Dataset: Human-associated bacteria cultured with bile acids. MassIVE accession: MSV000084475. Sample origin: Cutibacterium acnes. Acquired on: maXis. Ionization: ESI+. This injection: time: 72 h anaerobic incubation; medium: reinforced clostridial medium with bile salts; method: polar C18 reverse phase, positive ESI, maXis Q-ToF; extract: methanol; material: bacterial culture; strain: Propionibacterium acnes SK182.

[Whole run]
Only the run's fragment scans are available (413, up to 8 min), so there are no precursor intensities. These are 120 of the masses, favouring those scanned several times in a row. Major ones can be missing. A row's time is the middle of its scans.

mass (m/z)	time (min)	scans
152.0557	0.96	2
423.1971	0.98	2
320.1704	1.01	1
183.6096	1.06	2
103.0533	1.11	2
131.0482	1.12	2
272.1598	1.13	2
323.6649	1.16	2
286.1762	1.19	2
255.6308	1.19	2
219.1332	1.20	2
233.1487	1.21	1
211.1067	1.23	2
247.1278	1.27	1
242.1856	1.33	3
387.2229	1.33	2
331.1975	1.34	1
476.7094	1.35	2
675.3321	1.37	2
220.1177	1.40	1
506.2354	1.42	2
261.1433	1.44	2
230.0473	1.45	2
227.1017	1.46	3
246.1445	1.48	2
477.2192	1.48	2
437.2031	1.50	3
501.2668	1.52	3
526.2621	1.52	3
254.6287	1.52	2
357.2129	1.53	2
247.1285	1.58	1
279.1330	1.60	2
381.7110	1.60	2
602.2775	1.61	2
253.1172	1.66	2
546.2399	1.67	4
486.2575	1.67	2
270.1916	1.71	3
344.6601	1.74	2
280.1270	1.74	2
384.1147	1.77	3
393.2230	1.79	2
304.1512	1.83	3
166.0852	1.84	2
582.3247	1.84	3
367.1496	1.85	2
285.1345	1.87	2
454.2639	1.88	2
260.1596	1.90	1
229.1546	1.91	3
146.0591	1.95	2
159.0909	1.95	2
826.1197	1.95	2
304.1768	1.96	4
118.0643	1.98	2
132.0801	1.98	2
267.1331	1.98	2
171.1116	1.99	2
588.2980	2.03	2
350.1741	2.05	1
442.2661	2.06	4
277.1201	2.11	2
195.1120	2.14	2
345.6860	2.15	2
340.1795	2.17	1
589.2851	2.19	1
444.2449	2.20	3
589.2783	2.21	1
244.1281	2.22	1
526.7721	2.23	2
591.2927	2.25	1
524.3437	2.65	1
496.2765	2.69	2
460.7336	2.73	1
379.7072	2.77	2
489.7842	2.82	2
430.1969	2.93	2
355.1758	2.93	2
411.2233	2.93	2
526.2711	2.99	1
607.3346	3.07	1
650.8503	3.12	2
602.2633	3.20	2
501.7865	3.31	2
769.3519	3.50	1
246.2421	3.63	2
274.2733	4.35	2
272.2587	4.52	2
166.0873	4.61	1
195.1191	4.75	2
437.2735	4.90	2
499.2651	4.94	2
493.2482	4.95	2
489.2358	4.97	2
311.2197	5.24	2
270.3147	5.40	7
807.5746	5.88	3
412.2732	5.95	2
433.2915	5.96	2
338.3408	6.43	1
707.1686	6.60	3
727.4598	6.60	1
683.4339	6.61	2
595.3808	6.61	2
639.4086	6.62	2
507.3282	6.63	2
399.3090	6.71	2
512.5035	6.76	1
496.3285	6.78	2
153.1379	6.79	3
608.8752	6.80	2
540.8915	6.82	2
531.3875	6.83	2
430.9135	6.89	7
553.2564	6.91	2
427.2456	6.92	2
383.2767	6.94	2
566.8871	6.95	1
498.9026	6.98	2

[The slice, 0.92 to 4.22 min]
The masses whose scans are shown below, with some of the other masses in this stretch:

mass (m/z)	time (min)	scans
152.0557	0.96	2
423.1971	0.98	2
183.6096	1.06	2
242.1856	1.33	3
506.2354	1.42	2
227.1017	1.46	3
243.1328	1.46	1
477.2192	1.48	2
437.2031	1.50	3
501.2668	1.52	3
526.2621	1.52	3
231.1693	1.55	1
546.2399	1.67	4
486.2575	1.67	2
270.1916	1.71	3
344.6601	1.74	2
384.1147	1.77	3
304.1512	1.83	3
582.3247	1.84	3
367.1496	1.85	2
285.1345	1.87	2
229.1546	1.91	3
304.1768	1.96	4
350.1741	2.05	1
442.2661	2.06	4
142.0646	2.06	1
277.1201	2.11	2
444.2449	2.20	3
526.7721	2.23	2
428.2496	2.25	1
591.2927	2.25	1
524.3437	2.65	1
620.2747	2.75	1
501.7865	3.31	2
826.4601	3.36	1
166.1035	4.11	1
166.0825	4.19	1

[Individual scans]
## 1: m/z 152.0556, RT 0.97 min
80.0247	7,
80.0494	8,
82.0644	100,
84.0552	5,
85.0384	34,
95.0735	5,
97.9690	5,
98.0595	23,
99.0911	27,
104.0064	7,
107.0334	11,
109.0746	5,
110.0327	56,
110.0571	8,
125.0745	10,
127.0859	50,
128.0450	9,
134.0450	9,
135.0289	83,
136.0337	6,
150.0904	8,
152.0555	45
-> Ion formula probably C4H10NO5+. Possibly formed in the source. Much of the strong signal is not assigned to this ion.

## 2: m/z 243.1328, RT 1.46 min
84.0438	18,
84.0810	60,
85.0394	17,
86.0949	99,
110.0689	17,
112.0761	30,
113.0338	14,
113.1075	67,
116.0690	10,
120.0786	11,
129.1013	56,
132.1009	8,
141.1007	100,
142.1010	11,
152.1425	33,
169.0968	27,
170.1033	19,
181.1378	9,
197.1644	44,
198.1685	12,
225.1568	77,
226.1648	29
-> Ion formula probably C11H19N2O4+. A better scan would help confirm this.

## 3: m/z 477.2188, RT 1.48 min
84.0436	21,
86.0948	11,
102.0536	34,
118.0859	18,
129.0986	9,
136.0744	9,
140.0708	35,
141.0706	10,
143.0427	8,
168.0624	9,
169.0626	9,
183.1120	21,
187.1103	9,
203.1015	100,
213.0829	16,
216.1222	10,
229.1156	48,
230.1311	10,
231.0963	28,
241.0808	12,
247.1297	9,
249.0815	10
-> Ion C19H33N4O10+, likely [M+H]+ of C19H32N4O10; structure open. Estimated probability 0.92.
Peak assignments: 84.0436 C4H6NO+; 118.0859 C5H12NO2+; 140.0708 C7H10NO2+; 141.0706 C11H9+; 168.0624 C3H10N3O5+; 183.1120 C9H15N2O2+; 203.1015 C8H15N2O4+; 213.0829 C4H13N4O6+; 216.1222 C10H18NO4+; 229.1156 C5H17N4O6+; 230.1311 C15H18O2+•; 231.0963 C9H15N2O5+; 241.0808 C10H13N2O5+; 247.1297 C10H19N2O5+; 249.0815 C7H13N4O6+

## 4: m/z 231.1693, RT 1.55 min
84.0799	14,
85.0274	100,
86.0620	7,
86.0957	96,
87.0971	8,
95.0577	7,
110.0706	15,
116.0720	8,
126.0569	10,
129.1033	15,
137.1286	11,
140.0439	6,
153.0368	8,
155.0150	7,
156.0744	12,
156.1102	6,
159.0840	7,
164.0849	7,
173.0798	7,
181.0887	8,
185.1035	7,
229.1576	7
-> Tentatively ValylIsoleucine, CCC(C)C(NC(=O)C(N)C(C)C)C(=O)O or a related isomer (C11H22N2O3, [M+H]+). Estimated probability 0.55. Likely class: Carboxylic acids and derivatives. A better scan would help confirm this.
Peak assignments: 84.0799 C5H10N+; 85.0274 C4H5O2+; 86.0957 C5H12N+

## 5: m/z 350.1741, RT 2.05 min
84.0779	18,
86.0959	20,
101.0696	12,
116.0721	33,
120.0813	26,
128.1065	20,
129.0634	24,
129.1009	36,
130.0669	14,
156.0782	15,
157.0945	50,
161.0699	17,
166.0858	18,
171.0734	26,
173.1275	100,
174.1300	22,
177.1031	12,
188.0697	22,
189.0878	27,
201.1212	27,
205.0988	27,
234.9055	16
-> Ion C14H28N3O5S+, likely [M+H]+ of C14H27N3O5S; structure open.

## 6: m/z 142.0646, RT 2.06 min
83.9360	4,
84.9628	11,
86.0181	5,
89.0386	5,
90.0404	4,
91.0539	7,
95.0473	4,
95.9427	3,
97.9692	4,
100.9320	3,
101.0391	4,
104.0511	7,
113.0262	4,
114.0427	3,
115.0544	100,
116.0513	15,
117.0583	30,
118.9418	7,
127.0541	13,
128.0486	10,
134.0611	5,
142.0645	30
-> Ion formula C10H8N+; adduct and structure open. Estimated probability 0.95.
Peak assignments: 89.0386 C7H5+ (loss of C3H3N); 101.0391 C8H5+ (loss of C2H3N); 115.0544 C9H7+ (loss of HCN); 128.0486 C9H6N+ (loss of CH2); 142.0645 precursor

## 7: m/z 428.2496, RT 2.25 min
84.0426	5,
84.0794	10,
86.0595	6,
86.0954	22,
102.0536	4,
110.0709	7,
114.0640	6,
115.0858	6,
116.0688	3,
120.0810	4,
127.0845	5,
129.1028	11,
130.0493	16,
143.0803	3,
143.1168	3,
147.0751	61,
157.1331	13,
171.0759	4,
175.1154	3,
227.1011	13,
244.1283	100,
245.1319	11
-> Ion C19H34N5O6+, likely [M+H]+ of C19H33N5O6; structure open. Estimated probability 0.98. Likely class: Polypeptides.
Peak assignments: 86.0595 C4H8NO+; 110.0709 C5H8N3+; 115.0858 C5H11N2O+; 120.0810 C8H10N+; 129.1028 C6H13N2O+; 130.0493 C5H8NO3+; 157.1331 C8H17N2O+; 171.0759 C7H11N2O3+; 227.1011 C8H13N5O3+•; 244.1283 C10H18N3O4+
Chance of each structure for C19H33N5O6 [M+H]+: CCC(C)C(NC(=O)C(C)N)C(=O)N1CCCC1C(=O)NC(CCC(N)=O)C(=O)O (in silico) 0.08; CC(C)CC(NC(=O)C(C)N)C(=O)N1CCCC1C(=O)NC(CCC(N)=O)C(=O)O (in silico) 0.05; not listed 0.87

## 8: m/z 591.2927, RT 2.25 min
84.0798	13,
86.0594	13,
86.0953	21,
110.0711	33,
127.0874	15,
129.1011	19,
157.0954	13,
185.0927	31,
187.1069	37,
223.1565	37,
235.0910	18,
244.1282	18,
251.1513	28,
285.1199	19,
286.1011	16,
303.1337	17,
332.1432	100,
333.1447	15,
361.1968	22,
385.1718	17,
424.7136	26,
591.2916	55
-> Fragments with one fitting formula: 127.0874 C6H11N2O+, 110.0711 C5H8N3+, 86.0594 C4H8NO+.

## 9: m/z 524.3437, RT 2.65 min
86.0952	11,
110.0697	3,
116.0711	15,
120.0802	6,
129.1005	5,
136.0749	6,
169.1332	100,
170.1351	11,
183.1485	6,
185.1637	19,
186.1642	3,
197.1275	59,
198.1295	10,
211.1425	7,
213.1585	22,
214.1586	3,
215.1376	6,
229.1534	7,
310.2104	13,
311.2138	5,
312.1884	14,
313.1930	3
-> Ion C26H46N5O6+, likely [M+H]+ of C26H45N5O6; structure open. Estimated probability 0.98. Likely class: Polypeptides.
Peak assignments: 116.0711 C5H10NO2+; 120.0802 C8H10N+; 136.0749 C8H10NO+; 169.1332 C9H17N2O+; 183.1485 C10H19N2O+; 197.1275 C10H17N2O2+; 312.1884 C10H26N5O6+
Chance of each structure for C26H45N5O6 [M+H]+: CC(C)CC(NC(=O)C(N)C(C)C)C(=O)N1CCCC1C(=O)NC(C(=O)N1CCCC1C(=O)O)C(C)C 0.45; CCC(C)C(NC(=O)C(N)C(C)C)C(=O)N1CCCC1C(=O)NC(C(=O)N1CCCC1C(=O)O)C(C)C (in silico) 0.05; not listed 0.50

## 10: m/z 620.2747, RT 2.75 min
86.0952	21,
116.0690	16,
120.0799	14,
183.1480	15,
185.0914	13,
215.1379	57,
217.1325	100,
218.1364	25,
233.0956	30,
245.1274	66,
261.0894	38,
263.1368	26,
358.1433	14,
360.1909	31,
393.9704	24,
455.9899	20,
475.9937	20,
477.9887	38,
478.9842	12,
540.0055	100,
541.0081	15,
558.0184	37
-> Ion C29H42N5O8S+, likely [M+H]+ of C29H41N5O8S; structure open. Estimated probability 0.95. Likely class: Polypeptides.
Peak assignments: 120.0799 C8H10N+; 185.0914 C8H13N2O3+; 245.1274 C14H17N2O2+; 358.1433 C15H24N3O5S+
Chance of each structure for C29H41N5O8S [M+H]+: CSCCC(NC(=O)C(N)CCC(=O)O)C(=O)N1CCCC1C(=O)NC(Cc1ccccc1)C(=O)N1CCCC1C(=O)O (in silico) 0.12; CSCCC(N)C(=O)NC(CCC(=O)O)C(=O)N1CCCC1C(=O)NC(Cc1ccccc1)C(=O)N1CCCC1C(=O)O (in silico) 0.03; not listed 0.85

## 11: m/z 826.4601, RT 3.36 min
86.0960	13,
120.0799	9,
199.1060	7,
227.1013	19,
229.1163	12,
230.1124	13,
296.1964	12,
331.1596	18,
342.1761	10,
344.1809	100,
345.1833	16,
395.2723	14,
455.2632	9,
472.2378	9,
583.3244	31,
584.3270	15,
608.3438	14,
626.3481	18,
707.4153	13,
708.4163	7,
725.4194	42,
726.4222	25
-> Fragments with one fitting formula: 120.0799 C8H10N+, 86.0960 C5H12N+.

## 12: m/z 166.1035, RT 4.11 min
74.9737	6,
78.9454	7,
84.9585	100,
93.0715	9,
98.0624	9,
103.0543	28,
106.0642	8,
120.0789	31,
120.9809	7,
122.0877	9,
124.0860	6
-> Unassigned.

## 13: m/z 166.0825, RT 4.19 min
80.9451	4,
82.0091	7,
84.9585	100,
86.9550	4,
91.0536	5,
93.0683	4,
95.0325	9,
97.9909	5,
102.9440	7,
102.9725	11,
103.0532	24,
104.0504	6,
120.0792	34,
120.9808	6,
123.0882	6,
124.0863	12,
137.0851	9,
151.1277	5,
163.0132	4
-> Fragments with one fitting formula: 124.0863 C6H10N3+.

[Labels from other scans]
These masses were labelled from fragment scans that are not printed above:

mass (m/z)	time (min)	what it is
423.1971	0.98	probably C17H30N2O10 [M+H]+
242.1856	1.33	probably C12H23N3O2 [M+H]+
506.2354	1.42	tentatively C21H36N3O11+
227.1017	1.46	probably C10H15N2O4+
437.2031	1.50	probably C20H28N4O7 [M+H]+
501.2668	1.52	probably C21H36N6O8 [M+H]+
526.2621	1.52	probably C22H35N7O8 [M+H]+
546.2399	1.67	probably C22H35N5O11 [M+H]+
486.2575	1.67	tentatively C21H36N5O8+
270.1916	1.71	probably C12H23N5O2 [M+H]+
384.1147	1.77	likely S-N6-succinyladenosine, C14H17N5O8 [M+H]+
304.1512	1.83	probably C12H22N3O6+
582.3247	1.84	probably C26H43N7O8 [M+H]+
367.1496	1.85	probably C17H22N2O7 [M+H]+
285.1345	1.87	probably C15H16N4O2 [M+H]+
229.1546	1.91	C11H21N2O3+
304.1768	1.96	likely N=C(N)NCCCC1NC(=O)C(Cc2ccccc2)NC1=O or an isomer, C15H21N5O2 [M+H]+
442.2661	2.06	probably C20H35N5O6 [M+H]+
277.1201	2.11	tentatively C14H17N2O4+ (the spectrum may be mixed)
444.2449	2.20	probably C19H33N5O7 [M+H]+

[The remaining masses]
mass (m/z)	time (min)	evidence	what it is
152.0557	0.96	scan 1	tentatively C4H10NO5+ (the spectrum may be mixed)
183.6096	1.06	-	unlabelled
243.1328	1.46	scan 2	tentatively C11H19N2O4+
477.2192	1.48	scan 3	probably C19H32N4O10 [M+H]+
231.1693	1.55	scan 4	tentatively ValylIsoleucine or an isomer, C11H22N2O3 [M+H]+
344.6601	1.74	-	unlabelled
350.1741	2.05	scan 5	probably C14H27N3O5S [M+H]+
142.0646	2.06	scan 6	C10H8N+
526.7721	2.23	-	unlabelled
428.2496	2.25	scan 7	probably C19H33N5O6 [M+H]+
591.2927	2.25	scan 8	unlabelled
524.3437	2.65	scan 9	probably C26H45N5O6 [M+H]+
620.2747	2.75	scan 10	probably C29H41N5O8S [M+H]+
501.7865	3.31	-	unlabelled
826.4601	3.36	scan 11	unlabelled
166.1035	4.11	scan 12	unlabelled
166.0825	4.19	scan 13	unlabelled